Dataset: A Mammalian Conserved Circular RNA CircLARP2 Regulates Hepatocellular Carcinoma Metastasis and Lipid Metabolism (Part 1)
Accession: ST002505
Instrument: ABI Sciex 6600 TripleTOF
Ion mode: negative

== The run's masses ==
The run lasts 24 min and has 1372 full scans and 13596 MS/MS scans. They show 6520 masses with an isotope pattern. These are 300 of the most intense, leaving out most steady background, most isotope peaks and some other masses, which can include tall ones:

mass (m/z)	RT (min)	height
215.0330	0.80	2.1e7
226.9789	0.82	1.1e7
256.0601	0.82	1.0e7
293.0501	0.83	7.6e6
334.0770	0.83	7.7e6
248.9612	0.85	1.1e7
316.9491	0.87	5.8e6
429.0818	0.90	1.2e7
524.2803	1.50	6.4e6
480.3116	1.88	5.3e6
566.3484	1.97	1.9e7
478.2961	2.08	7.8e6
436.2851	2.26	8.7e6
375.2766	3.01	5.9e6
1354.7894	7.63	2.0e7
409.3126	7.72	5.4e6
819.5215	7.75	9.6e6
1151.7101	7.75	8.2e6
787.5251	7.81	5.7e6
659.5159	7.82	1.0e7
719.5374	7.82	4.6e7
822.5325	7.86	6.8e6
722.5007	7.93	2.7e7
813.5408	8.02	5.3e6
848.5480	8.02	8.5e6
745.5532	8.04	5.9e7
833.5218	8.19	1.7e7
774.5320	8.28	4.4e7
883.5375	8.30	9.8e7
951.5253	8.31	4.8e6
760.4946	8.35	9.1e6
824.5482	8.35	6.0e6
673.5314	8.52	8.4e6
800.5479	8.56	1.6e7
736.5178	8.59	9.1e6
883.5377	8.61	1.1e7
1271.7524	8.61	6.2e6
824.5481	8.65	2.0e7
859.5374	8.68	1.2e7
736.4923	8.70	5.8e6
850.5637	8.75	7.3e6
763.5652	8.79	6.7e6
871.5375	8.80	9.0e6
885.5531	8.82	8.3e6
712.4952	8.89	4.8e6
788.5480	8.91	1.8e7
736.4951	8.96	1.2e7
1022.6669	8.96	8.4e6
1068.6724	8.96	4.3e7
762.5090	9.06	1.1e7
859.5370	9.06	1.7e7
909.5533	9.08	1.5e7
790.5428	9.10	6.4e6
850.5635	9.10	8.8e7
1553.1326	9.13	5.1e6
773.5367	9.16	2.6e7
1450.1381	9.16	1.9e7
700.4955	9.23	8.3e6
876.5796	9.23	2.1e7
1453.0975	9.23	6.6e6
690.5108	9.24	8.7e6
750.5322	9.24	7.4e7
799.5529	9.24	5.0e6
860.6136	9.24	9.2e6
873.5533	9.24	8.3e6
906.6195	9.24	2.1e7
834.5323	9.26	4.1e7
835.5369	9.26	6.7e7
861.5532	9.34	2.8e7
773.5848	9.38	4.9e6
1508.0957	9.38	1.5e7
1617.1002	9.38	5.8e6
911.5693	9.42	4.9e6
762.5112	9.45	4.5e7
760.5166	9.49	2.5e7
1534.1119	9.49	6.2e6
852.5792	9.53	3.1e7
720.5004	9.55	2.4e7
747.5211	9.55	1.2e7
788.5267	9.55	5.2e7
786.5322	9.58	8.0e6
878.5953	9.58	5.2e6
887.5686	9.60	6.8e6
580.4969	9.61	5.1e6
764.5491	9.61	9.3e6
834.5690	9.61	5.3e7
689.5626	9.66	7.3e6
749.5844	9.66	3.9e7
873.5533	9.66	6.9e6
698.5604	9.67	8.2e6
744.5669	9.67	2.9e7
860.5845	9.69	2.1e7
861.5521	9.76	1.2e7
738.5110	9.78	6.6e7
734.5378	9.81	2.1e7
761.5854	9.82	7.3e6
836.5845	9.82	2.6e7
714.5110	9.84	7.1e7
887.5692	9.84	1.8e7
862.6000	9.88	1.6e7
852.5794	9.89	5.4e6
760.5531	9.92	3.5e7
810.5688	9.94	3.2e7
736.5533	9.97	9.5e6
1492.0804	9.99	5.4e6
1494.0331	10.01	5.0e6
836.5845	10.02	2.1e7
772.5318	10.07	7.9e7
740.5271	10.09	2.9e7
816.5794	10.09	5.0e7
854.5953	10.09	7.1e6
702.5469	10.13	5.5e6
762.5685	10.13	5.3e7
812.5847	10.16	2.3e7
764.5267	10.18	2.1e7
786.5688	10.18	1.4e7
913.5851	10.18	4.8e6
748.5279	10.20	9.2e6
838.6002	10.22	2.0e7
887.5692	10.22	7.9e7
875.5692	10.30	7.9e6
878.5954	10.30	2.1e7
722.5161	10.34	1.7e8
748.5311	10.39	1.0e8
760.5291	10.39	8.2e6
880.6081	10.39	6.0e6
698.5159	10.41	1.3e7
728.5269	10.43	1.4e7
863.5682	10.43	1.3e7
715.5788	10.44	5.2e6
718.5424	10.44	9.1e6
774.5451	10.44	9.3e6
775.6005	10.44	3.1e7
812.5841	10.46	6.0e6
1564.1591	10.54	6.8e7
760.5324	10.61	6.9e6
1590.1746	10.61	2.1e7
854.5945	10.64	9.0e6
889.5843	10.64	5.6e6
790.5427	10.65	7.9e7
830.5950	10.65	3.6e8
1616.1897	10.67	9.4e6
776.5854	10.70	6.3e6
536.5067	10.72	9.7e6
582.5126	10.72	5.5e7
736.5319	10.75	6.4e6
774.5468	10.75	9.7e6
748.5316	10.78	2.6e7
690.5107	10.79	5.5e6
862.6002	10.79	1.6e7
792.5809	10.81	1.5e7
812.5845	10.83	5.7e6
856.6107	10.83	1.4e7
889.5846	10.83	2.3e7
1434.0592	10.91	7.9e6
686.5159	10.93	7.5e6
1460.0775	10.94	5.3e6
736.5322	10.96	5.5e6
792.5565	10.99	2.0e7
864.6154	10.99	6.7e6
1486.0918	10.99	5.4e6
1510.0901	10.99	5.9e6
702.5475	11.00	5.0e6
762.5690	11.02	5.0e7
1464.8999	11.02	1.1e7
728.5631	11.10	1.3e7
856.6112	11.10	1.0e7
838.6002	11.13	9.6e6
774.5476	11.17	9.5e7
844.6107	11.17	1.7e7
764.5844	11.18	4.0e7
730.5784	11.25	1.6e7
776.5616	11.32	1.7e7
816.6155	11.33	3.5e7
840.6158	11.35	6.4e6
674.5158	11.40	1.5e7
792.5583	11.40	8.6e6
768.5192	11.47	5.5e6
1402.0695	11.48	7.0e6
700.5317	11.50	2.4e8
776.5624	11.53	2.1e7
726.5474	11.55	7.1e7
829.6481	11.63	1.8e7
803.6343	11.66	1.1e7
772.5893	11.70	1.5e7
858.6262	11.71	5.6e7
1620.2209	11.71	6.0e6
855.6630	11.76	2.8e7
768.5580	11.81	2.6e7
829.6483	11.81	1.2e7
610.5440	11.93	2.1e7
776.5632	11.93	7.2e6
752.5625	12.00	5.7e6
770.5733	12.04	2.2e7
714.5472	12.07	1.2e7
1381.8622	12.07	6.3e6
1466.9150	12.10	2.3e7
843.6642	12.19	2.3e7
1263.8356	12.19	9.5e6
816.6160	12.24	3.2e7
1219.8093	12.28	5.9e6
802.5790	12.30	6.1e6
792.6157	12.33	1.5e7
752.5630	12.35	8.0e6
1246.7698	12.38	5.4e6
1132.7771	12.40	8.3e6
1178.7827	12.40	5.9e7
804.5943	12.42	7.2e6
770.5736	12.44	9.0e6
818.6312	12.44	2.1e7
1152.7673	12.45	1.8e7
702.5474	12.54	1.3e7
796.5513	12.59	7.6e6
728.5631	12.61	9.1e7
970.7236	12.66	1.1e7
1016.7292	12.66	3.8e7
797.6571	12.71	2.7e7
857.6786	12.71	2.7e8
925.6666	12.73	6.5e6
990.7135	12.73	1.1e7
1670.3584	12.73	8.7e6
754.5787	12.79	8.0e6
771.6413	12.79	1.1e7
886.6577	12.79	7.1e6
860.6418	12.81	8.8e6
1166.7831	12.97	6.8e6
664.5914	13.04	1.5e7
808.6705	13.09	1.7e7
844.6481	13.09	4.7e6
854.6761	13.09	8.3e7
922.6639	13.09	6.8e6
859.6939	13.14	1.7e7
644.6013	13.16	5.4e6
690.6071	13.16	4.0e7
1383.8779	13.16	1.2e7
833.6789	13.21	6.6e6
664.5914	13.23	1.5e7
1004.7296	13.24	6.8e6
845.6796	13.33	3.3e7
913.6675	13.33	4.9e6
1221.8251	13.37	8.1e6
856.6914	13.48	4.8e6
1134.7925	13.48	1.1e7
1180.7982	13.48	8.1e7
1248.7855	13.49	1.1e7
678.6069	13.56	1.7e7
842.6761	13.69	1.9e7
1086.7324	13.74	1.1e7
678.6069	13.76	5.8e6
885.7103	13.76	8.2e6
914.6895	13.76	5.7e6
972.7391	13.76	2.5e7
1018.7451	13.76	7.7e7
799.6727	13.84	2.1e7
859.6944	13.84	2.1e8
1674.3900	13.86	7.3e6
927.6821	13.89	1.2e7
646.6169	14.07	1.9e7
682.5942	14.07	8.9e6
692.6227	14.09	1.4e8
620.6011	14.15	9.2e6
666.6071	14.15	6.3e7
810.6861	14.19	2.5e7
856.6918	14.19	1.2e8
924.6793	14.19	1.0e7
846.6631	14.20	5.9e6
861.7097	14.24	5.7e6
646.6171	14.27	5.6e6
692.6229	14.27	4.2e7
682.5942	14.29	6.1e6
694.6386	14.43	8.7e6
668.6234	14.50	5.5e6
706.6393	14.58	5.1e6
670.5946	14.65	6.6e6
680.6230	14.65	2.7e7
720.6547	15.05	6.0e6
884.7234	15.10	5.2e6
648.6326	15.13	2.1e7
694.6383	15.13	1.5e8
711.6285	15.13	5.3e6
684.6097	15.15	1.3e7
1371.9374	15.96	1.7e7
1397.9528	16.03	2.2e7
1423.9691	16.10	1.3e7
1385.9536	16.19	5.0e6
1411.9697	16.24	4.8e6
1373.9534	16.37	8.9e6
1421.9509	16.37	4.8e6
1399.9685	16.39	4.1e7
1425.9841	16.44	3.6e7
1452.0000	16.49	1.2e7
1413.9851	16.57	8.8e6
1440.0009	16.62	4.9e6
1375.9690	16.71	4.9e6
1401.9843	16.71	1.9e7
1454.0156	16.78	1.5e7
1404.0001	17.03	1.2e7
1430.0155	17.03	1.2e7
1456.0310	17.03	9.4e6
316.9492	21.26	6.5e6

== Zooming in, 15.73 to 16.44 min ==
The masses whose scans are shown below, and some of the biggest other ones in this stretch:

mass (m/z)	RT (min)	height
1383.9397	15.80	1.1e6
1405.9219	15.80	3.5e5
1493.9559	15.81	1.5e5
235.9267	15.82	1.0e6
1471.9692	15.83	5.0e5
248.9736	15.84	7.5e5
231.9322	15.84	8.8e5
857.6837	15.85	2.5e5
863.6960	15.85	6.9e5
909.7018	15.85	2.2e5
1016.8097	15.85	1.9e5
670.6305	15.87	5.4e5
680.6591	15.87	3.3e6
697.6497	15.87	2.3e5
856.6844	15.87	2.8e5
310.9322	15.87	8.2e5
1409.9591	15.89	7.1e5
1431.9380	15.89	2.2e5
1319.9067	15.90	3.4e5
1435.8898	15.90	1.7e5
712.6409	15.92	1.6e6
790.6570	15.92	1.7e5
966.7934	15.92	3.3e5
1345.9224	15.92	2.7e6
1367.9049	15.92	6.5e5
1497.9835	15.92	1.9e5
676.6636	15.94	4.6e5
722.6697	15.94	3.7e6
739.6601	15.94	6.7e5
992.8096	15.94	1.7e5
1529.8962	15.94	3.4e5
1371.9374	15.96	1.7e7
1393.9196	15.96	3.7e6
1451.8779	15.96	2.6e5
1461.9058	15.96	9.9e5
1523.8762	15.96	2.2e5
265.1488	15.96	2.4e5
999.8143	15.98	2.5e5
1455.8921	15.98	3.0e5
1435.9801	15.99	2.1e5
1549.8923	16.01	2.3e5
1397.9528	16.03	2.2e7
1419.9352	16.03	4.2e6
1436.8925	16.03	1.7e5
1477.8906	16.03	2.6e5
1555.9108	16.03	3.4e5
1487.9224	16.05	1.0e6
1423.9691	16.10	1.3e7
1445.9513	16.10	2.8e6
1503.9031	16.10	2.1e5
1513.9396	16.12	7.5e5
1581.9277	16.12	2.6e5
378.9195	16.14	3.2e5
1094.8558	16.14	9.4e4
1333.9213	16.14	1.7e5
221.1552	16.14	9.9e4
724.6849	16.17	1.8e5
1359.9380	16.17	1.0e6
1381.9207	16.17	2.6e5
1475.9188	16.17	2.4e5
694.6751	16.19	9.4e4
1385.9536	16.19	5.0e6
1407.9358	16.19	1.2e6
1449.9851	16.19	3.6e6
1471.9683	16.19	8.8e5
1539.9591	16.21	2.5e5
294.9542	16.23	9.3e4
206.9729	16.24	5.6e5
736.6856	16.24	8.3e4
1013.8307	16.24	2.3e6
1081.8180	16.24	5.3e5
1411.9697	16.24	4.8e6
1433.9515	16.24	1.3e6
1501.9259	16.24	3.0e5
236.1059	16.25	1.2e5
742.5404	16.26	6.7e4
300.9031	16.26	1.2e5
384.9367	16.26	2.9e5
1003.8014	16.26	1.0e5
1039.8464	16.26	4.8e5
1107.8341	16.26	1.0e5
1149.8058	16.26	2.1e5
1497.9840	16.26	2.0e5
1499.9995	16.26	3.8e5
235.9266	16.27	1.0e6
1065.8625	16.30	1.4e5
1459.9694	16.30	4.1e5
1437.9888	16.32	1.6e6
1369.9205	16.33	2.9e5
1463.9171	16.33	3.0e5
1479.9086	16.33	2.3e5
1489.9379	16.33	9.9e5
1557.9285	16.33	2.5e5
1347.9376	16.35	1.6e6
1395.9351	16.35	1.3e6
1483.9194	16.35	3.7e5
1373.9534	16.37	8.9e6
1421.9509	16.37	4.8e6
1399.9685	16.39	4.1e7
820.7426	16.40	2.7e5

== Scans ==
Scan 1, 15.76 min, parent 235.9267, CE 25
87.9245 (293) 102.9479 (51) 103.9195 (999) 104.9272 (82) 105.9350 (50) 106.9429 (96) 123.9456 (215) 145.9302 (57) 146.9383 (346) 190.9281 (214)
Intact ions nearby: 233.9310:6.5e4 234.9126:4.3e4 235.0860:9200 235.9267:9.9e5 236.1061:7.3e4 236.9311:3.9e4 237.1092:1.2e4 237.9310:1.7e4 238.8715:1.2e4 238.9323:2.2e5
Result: Likely inorganic or metal-containing ion.

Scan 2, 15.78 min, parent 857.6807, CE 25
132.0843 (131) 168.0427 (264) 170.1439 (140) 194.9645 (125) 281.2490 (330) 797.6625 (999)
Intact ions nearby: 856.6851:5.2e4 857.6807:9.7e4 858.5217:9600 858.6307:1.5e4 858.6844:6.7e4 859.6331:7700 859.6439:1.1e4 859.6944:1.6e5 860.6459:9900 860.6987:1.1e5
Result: Best ion formula, uncertain: C48H94N2O8P-.

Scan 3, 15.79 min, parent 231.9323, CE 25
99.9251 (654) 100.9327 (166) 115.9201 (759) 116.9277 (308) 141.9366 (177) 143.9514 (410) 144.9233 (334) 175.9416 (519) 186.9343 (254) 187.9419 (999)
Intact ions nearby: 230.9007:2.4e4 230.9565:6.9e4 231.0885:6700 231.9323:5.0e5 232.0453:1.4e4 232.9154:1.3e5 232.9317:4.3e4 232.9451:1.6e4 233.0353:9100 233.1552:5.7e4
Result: Likely inorganic or metal-containing ion.

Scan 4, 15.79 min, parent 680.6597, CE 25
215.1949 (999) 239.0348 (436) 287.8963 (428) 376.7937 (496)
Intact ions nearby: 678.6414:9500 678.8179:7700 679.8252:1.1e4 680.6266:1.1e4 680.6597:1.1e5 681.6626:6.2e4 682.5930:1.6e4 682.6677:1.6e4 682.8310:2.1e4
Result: Best ion formula, uncertain: C43H86NO4-. A better scan would help confirm this. Some main peaks are unassigned, so the spectrum may be mixed.

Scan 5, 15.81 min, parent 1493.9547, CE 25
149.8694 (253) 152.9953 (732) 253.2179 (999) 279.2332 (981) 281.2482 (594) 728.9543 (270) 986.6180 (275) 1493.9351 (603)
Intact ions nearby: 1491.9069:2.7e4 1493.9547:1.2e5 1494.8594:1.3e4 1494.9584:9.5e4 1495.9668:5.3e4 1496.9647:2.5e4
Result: A weak lead: CL 74:10, C83H142O17P2, [M+Na-2H]-. This ion alone may not settle the call.
Annotated peaks:
  1493.9351 C83H140NaO17P2- precursor
  279.2332 C18H31O2-
  253.2179 C16H29O2-

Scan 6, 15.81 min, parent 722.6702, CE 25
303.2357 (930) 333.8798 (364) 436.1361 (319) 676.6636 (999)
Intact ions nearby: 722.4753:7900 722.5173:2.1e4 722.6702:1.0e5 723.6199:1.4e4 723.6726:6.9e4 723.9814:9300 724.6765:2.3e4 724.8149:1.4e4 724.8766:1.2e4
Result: The ion is C45H88NO5-.

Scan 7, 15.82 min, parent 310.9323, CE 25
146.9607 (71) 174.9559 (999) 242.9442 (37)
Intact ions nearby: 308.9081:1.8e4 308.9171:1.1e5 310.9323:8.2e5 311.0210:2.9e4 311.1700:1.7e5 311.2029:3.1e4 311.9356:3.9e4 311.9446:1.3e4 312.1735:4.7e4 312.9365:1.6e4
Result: Likely inorganic or metal-containing ion.

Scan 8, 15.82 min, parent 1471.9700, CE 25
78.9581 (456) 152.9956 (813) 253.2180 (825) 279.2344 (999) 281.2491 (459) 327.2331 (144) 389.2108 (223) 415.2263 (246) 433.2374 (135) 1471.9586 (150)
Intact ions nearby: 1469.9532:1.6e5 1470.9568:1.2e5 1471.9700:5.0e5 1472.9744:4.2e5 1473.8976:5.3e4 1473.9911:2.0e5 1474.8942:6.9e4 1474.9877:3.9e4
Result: Comes out with scan 5, and together they fit one molecule, C83H142O17P2, as [M+Na-2H]- there and [M-H]- here. So this ion is probably C83H141O17P2-.
Annotated peaks:
  1471.9586 C83H141O17P2- precursor
  433.2374 C21H38O7P-
  415.2263 C21H36O6P-
  389.2108 C19H34O6P-
  327.2331 C22H31O2-
  281.2491 C18H33O2-
  279.2344 C18H31O2-
  253.2180 C16H29O2-
  152.9956 C3H6O5P-

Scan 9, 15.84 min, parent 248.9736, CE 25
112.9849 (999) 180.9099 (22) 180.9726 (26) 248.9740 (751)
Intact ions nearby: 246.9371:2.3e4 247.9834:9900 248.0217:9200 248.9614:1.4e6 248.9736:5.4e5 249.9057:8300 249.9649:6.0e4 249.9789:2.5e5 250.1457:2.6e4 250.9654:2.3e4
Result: Likely inorganic or metal-containing ion. A better scan would help confirm this. The spectrum may be mixed.

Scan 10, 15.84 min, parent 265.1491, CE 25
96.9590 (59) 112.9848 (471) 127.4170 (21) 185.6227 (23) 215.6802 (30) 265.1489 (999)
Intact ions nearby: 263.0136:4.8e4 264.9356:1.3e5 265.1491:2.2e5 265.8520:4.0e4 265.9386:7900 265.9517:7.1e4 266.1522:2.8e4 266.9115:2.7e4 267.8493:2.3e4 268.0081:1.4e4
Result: Best ion formula, uncertain: C12H25O4S-.

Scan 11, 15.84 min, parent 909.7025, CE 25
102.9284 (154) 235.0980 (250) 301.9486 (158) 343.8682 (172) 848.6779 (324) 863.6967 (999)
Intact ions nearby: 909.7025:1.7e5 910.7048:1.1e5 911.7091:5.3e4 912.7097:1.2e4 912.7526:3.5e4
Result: Best ion formula, uncertain: C60H93O6-. A better scan would help confirm this.
Annotated peaks:
  863.6967 C59H91O4- (CH2O2 lost)
  235.0980 C13H15O4-

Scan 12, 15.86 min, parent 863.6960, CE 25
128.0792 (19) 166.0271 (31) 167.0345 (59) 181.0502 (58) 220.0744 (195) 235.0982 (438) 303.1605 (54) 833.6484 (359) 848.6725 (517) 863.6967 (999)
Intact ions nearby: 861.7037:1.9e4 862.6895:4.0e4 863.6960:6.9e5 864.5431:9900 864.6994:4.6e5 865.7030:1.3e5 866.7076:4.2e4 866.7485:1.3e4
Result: [M-H]- of C59H92O4; best candidate, uncertain: Ubiquinol, COc1c(O)c(C)c(CC=C(C)CCC=C(C)CCC=C(C)CCC=C(C)CCC=C(C)CCC=C(C)CCC=C(C)CCC=C(C)CCC=C(C)CCC=C(C)C)c(O)c1OC. Class: Prenol lipids.
Candidates for C59H92O4 [M-H]-, with the chance of each:
  Ubiquinol, COc1c(O)c(C)c(CC=C(C)CCC=C(C)CCC=C(C)CCC=C(C)CCC=C(C)CCC=C(C)CCC=C(C)CCC=C(C)CCC=C(C)CCC=C(C)C)c(O)c1OC, p=0.58
  COc1c(O)c(C)c2c(c1OC)OC(C)(CCC=C(C)CCC=C(C)CCC=C(C)CCC=C(C)CCC=C(C)CCC=C(C)CCC=C(C)CCC=C(C)CCC=C(C)C)CC2, p=0.12
  something else, p=0.30
Annotated peaks:
  863.6967 C59H91O4- precursor
  848.6725 C58H88O4-•
  833.6484 C57H85O4- (C2H6 lost)
  303.1605 C18H23O4-
  235.0982 C13H15O4-
  220.0744 C12H12O4-•

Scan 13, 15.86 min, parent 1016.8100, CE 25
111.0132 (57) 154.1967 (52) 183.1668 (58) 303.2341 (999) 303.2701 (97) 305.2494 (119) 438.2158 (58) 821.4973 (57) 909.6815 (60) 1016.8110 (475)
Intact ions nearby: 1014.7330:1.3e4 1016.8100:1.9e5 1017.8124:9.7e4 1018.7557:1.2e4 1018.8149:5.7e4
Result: C61H111NO8P-; most likely C61H112NO8P as [M-H]-. No structure assigned.
Annotated peaks:
  1016.8110 C61H111NO8P- precursor
  305.2494 C20H33O2-
  303.2701 C21H35O-
  303.2341 C20H31O2-

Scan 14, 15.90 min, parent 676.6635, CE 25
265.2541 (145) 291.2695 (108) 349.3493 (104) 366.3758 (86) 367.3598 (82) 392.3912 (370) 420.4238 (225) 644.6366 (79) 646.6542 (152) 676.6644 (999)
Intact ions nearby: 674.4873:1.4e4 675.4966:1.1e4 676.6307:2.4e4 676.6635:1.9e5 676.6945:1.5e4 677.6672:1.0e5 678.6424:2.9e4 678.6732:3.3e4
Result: Appears at about the same time as scan 6, and the two masses fit one molecule, C44H87NO3, as [M+HCOO]- there and [M-H]- here. A weak lead: Cer 44:1;O2, C44H87NO3, [M-H]-.
Annotated peaks:
  676.6644 C44H86NO3- precursor
  646.6542 C43H84NO2- (CH2O lost)
  644.6366 C43H82NO2- (CH4O lost)
  392.3912 C26H50NO-
  367.3598 C24H47O2-
  366.3758 C24H48NO-
  349.3493 C24H45O-
  291.2695 C20H35O-
  265.2541 C18H33O-

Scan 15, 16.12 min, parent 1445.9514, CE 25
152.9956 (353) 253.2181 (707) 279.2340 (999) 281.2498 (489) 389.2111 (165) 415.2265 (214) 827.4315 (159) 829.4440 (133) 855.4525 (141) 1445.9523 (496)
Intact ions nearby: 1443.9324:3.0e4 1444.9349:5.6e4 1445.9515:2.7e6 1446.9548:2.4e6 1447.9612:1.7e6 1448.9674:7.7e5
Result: Best ion formula, uncertain: C79H140NaO17P2-. This ion alone may not settle the call.
Annotated peaks:
  1445.9523 C79H140NaO17P2- precursor
  281.2498 C18H33O2-
  279.2340 C18H31O2-
  253.2181 C16H29O2-

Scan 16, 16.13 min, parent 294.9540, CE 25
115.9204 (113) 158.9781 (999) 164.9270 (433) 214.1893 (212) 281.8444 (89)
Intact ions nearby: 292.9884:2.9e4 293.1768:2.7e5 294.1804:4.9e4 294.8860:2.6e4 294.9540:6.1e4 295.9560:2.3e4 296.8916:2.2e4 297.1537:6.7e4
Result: Likely inorganic or metal-containing ion.

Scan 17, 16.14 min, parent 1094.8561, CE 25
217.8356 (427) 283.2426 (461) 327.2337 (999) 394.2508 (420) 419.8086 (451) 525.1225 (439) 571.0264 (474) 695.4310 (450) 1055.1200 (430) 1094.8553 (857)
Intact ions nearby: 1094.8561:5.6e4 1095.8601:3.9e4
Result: Best ion formula, uncertain: C67H117NO8P-.

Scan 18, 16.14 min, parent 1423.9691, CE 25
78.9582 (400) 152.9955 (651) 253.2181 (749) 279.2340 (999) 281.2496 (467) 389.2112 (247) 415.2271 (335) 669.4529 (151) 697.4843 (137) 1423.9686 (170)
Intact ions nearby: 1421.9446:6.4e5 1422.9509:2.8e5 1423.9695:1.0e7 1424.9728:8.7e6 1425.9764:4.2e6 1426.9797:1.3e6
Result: Best ion formula, uncertain: C79H141O17P2-.
Annotated peaks:
  1423.9686 C79H141O17P2- precursor
  415.2271 C21H36O6P-
  389.2112 C19H34O6P-
  281.2496 C18H33O2-
  279.2340 C18H31O2-
  253.2181 C16H29O2-
  152.9955 C3H6O5P-

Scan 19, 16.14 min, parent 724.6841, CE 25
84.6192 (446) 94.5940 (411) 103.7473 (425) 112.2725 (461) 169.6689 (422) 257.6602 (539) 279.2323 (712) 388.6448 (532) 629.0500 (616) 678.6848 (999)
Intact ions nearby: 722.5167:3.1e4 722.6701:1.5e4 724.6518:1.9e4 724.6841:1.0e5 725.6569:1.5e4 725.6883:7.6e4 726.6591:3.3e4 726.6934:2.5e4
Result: The ion is C45H90NO5-. A better scan would help confirm this. Some main peaks are unassigned, so the spectrum may be mixed.

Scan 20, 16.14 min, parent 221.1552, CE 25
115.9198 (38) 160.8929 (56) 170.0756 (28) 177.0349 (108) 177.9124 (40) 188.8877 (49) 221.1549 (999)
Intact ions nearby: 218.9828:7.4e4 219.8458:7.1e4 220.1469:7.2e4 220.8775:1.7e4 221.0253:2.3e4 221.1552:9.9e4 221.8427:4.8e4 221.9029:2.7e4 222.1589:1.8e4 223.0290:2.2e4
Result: The ion is C14H21O2-. May be an in-source fragment.

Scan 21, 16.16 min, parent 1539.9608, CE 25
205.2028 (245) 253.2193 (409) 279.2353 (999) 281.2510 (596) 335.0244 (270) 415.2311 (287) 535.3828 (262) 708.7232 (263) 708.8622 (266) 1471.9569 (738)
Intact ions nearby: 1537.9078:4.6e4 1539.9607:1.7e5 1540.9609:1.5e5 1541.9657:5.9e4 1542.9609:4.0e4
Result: Best ion formula, uncertain: C86H141O19P2-.

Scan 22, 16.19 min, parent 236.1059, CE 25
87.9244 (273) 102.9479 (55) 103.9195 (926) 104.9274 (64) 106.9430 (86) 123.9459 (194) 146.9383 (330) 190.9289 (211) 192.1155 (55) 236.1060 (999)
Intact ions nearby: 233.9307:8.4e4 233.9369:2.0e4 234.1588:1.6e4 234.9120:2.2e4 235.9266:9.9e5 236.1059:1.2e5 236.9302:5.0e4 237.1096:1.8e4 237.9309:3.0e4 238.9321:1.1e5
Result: Likely inorganic or metal-containing ion. The spectrum may be mixed.

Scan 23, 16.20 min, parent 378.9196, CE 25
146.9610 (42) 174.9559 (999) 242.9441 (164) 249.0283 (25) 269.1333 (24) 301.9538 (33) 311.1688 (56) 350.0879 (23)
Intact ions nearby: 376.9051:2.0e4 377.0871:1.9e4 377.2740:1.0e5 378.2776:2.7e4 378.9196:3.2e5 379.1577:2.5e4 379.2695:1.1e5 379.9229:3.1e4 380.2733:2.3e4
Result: Likely inorganic or metal-containing ion.

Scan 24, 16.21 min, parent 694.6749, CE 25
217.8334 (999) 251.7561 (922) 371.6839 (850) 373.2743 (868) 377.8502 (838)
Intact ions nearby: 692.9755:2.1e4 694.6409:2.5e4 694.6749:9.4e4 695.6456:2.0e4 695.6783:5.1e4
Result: Best ion formula, uncertain: C44H88NO4-. Some main peaks are unassigned, so the spectrum may be mixed.

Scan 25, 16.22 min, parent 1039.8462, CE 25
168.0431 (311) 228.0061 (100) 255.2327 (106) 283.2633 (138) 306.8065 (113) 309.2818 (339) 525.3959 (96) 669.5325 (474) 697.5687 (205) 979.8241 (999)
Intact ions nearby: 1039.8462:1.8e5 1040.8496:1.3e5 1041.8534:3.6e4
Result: C60H116N2O9P-; most likely C59H115N2O7P as [M+HCOO]-. No structure assigned. Class: Organonitrogen compounds.
Candidates for C59H116N2O7P [M+HCOO]-, with the chance of each:
  CCCCCCCCC=CCCCCCCCCCC(=O)OC(C=CCCCCCCCCCCC)C(COP(=O)(O)OCC[N+](C)(C)C)NC(=O)CCCCCCCCCCCCCCCCC, p=0.09
  CCCCCCCCC=CCCCCCCCCCC(=O)OC(C=CCCCCCCCCCCCCC)C(COP(=O)(O)OCC[N+](C)(C)C)NC(=O)CCCCCCCCCCCCCCC, p=0.05
  something else, p=0.86
Annotated peaks:
  979.8241 C58H112N2O7P- (C2H4O2 lost)
  697.5687 C40H78N2O5P-
  309.2818 C20H37O2-
  168.0431 C4H11NO4P-

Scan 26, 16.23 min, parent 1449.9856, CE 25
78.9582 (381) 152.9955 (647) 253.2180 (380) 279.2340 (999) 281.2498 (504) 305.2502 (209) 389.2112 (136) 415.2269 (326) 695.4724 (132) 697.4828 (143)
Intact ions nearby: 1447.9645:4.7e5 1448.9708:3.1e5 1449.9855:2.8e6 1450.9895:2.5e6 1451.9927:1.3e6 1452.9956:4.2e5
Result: Best ion formula, uncertain: C81H143O17P2-. Class: Glycerophospholipids.
Annotated peaks:
  415.2269 C21H36O6P-
  389.2112 C19H34O6P-
  305.2502 C20H33O2-
  281.2498 C18H33O2-
  279.2340 C18H31O2-
  253.2180 C16H29O2-
  152.9955 C3H6O5P-

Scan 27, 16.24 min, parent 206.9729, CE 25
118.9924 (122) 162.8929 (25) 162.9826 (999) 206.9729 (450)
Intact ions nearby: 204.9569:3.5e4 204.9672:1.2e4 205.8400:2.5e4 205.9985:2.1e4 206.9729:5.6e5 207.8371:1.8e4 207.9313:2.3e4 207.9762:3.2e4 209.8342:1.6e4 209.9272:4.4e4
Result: Likely inorganic or metal-containing ion.

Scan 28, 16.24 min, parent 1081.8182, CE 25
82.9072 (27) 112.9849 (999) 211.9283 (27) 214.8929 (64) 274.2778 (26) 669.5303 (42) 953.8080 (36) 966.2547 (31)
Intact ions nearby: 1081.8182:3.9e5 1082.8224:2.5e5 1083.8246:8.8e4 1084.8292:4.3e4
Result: Best ion formula, uncertain: C59H115N2NaO11P-. This ion alone may not settle the call.

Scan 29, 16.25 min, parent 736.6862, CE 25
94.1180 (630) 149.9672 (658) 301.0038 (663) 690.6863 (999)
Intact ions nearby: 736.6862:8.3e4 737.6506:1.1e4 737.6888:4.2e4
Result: Best ion formula, uncertain: C46H90NO5-.

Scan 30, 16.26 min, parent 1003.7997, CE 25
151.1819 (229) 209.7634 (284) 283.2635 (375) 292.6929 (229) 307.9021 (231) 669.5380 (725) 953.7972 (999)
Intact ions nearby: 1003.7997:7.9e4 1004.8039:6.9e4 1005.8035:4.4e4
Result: Best ion formula, uncertain: C64H107O8-. A better scan would help confirm this. Some main peaks are unassigned, so the spectrum may be mixed.

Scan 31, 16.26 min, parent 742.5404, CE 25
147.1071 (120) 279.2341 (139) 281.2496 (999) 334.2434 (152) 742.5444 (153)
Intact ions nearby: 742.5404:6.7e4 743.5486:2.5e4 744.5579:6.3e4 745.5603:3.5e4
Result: C41H77NO8P-; most likely C41H78NO8P as [M-H]-. No structure assigned. Class: Glycerophospholipids. A better scan would help confirm this.
Annotated peaks:
  742.5444 C41H77NO8P- precursor
  281.2496 C18H33O2-
  279.2341 C18H31O2-

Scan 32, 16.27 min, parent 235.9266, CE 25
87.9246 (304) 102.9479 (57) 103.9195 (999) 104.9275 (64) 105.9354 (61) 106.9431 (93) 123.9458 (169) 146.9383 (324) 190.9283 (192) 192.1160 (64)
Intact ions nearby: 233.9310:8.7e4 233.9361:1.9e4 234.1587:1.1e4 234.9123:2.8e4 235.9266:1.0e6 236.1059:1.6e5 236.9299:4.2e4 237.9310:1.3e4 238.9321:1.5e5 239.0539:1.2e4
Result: Likely inorganic or metal-containing ion.

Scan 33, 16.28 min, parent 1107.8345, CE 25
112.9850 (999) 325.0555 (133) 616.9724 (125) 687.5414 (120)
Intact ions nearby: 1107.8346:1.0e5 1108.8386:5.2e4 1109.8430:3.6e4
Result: Appears at about the same time as scan 25, and the two masses fit one molecule, C59H115N2O7P, as [M+HCOO]- there and [M+HCOO+HCOONa]- here. That would make the ion C61H117N2NaO11P-.

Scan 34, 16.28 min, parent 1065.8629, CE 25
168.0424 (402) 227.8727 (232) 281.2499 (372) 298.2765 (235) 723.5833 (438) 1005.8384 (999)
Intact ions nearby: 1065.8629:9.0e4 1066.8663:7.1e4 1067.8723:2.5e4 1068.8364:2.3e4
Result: Tentatively CCCCCCCCC=CCCCCCCCCCCCC(=O)NC(COP(=O)([O-])OCC[N+](C)(C)C)C(C=CCCCCCCCCCCCCC)OC(=O)CCCCCC=CCCCCCCCC or a related isomer (C61H117N2O7P, [M+HCOO]-). Class: Sphingolipids. A better scan would help confirm this.
Annotated peaks:
  1005.8384 C60H114N2O7P- (C2H4O2 lost)
  723.5833 C42H80N2O5P-
  298.2765 C18H36NO2-
  281.2499 C18H33O2-
  168.0424 C8H8O4-•

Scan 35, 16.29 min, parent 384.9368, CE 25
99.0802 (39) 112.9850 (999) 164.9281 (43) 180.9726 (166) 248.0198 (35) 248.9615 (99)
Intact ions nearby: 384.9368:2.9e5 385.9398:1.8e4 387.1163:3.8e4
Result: Likely salt cluster ion: C6O6F9Na2-.

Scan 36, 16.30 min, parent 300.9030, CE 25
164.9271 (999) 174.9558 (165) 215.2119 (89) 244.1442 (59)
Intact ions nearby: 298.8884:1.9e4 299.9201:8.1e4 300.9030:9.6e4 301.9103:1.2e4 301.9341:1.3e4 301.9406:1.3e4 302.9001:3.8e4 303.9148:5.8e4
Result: Likely inorganic or metal-containing ion.

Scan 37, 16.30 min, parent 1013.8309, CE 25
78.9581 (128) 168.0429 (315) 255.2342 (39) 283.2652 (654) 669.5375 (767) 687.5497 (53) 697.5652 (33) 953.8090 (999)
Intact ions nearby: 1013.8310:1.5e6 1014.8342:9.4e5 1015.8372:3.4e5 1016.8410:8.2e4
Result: C58H114N2O9P-; most likely C57H113N2O7P as [M+HCOO]-. No structure assigned. Class: Sphingolipids.
Candidates for C57H113N2O7P [M+HCOO]-, with the chance of each:
  CCCCCCCCCCCCCC=CC(OC(=O)CCCCCCCCCCCCCCCCC)C(COP(=O)([O-])OCC[N+](C)(C)C)NC(=O)CCCCCCCCCCCCCCC, p=0.23
  CCCCCCCCCCCC=CC(OC(=O)CCCCCCCCCCCCCCCCC)C(COP(=O)([O-])OCC[N+](C)(C)C)NC(=O)CCCCCCCCCCCCCCCCC, p=0.11
  CCCCCCCCCCCCC=CC(OC(=O)CCCCCCCCCCCCCCCCC)C(COP(=O)([O-])OCC[N+](C)(C)C)NC(=O)CCCCCCCCCCCCCCCC, p=0.03
  something else, p=0.63
Annotated peaks:
  953.8090 C56H110N2O7P- (C2H4O2 lost)
  669.5375 C38H74N2O5P-
  283.2652 C18H35O2-
  168.0429 C4H11NO4P-

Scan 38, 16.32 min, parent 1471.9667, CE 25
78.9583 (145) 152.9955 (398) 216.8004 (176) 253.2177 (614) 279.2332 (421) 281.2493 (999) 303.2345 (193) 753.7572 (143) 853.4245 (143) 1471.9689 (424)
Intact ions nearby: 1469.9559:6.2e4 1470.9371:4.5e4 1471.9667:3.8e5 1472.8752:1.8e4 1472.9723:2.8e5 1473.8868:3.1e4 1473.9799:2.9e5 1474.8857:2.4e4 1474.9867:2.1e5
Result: A weak lead: CL 74:10, C83H142O17P2, [M-H]-. A better scan would help confirm this.
Annotated peaks:
  1471.9689 C83H141O17P2- precursor
  303.2345 C20H31O2-
  281.2493 C18H33O2-
  279.2332 C18H31O2-
  253.2177 C16H29O2-
  152.9955 C3H6O5P-

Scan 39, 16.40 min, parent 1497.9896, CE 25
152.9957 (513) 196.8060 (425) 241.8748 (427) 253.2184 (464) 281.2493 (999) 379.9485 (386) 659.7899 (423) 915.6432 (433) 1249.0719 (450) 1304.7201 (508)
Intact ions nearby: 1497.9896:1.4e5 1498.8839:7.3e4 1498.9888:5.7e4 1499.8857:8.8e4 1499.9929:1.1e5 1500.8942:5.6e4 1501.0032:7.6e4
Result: Best ion formula, uncertain: C83H144NaO17P2-. This ion alone may not settle the call.

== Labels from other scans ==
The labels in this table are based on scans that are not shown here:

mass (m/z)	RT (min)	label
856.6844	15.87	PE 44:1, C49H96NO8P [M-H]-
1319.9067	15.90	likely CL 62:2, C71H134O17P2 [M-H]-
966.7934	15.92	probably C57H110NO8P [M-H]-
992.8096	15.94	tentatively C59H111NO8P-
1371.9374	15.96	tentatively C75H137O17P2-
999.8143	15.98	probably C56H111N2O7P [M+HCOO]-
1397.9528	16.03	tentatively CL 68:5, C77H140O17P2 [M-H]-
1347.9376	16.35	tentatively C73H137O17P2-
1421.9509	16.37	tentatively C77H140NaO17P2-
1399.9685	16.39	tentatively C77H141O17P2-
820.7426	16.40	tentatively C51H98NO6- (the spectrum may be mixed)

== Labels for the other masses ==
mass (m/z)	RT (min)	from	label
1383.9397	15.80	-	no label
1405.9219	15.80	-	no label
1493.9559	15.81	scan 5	tentatively CL 74:10, C83H142O17P2 [M+Na-2H]-
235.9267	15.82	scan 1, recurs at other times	probably an inorganic or metal-containing ion (perhaps background, or a peak's tail)
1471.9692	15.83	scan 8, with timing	probably [M-H]- of the molecule that gives 1493.9559 (tentatively CL 74:10)
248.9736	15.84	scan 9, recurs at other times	probably an inorganic or metal-containing ion (perhaps background, or a peak's tail)
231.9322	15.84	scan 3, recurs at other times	probably an inorganic or metal-containing ion (perhaps background, or a peak's tail)
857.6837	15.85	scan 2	tentatively C48H94N2O8P-
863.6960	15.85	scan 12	tentatively Ubiquinol, C59H92O4 [M-H]-
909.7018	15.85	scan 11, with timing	probably [M+HCOO]- of the molecule that gives 863.6960 (tentatively Ubiquinol)
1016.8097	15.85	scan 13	probably C61H112NO8P [M-H]-
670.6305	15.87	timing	probably [M+Cl]- of the molecule that gives 680.6591 (tentatively C42H85NO2)
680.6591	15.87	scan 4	tentatively C43H86NO4- (the spectrum may be mixed), which with 670.6305 and 697.6497 fits [M+HCOO]- of C42H85NO2
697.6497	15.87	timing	probably [M+NO3]- of the molecule that gives 680.6591 (tentatively C42H85NO2)
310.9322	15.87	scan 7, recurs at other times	probably an inorganic or metal-containing ion (perhaps background, or a peak's tail)
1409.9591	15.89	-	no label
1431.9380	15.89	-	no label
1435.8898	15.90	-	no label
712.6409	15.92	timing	probably [M+Cl]- of the molecule that gives 676.6636 (tentatively Cer 44:1;O2)
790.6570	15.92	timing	probably [M+CF3COO]- of the molecule that gives 676.6636 (tentatively Cer 44:1;O2)
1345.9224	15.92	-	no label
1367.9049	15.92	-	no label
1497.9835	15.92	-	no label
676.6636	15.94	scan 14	tentatively Cer 44:1;O2, C44H87NO3 [M-H]-
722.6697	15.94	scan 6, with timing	probably [M+HCOO]- of the molecule that gives 676.6636 (tentatively Cer 44:1;O2)
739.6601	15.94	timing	probably [M+NO3]- of the molecule that gives 676.6636 (tentatively Cer 44:1;O2)
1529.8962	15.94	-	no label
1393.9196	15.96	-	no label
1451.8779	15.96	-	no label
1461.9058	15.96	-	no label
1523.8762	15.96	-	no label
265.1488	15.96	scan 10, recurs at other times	tentatively C12H25O4S- (perhaps background, or a peak's tail)
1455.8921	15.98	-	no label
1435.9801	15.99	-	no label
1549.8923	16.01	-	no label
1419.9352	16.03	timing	probably [M+Na-2H]- of the molecule that gives 1397.9528 (tentatively CL 68:5)
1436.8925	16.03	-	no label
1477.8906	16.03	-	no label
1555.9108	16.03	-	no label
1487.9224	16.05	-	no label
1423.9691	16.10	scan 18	tentatively C79H141O17P2-
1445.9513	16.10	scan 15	tentatively C79H140NaO17P2-
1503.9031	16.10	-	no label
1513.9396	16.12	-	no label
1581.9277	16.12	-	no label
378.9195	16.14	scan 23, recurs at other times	probably an inorganic or metal-containing ion (perhaps background, or a peak's tail)
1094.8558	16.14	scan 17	tentatively C67H117NO8P-
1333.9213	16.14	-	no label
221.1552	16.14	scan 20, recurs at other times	probably C14H21O2- (perhaps background, or a peak's tail)
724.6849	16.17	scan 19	probably C45H90NO5- (the spectrum may be mixed)
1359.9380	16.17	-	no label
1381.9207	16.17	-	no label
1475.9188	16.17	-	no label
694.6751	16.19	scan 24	tentatively C44H88NO4- (the spectrum may be mixed)
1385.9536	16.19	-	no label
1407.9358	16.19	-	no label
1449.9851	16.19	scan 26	tentatively C81H143O17P2-
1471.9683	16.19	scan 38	tentatively CL 74:10, C83H142O17P2 [M-H]-
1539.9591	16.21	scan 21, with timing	tentatively C86H141O19P2-, though it may just be [M-H+HCOONa]- of the molecule that gives 1471.9683 (tentatively CL 74:10)
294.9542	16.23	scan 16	probably an inorganic or metal-containing ion
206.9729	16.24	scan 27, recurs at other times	probably an inorganic or metal-containing ion (perhaps background, or a peak's tail)
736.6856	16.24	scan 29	tentatively C46H90NO5-
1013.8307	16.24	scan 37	probably C57H113N2O7P [M+HCOO]-
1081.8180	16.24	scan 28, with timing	probably [M+HCOO+HCOONa]- of the molecule that gives 1013.8307 (C57H113N2O7P)
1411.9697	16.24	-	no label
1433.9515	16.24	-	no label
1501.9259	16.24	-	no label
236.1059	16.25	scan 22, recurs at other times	probably an inorganic or metal-containing ion (perhaps background, or a peak's tail)
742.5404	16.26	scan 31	probably C41H78NO8P [M-H]-
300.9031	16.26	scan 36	probably an inorganic or metal-containing ion
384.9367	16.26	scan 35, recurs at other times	probably a salt cluster ion (perhaps background, or a peak's tail)
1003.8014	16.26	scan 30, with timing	tentatively C64H107O8- (the spectrum may be mixed), though it may just be [M+Cl]- of the molecule that gives 1013.8307 (C57H113N2O7P)
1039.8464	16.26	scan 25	probably C59H115N2O7P [M+HCOO]-
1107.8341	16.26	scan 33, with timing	probably [M+HCOO+HCOONa]- of the molecule that gives 1039.8464 (C59H115N2O7P)
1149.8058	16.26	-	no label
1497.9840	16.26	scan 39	tentatively C83H144NaO17P2-
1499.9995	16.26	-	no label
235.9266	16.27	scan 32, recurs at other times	probably an inorganic or metal-containing ion (perhaps background, or a peak's tail)
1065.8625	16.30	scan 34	tentatively CCCCCCCCC=CCCCCCCCCCCCC(=O)NC(COP(=O)([O-])OCC[N+](C)(C)C)C(C=CCCCCCCCCCCCCC)OC(=O)CCCCCC=CCCCCCCCC or an isomer, C61H117N2O7P [M+HCOO]-
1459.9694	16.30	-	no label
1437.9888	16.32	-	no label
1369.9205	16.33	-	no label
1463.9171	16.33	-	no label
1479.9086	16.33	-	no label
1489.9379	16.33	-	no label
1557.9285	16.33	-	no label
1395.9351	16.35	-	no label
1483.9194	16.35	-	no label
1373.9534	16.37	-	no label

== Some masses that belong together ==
- At 15.81 min, 2 masses probably come from one molecule, tentatively CL 74:10 (C83H142O17P2): 1493.9559 [M+Na-2H]- and 1471.9692 [M-H]-.
- At 15.85 min, 2 masses probably come from one molecule, tentatively Ubiquinol (C59H92O4): 863.6960 [M-H]- and 909.7018 [M+HCOO]-.
- At 15.87 min, 3 masses probably come from one molecule, C42H85NO2: 680.6591 [M+HCOO]-, 670.6305 [M+Cl]- and 697.6497 [M+NO3]-.
- At 15.94 min, 5 masses probably come from one molecule, tentatively Cer 44:1;O2 (C44H87NO3): 676.6636 [M-H]-, 722.6697 [M+HCOO]-, 712.6409 [M+Cl]-, 739.6601 [M+NO3]- and 790.6570 [M+CF3COO]-.
- At 16.03 min, 2 masses probably come from one molecule, tentatively CL 68:5 (C77H140O17P2): 1397.9528 [M-H]- and 1419.9352 [M+Na-2H]-.
- At 16.24 min, 2 masses probably come from one molecule, C57H113N2O7P: 1013.8307 [M+HCOO]- and 1081.8180 [M+HCOO+HCOONa]-.
- At 16.26 min, 2 masses probably come from one molecule, C59H115N2O7P: 1039.8464 [M+HCOO]- and 1107.8341 [M+HCOO+HCOONa]-.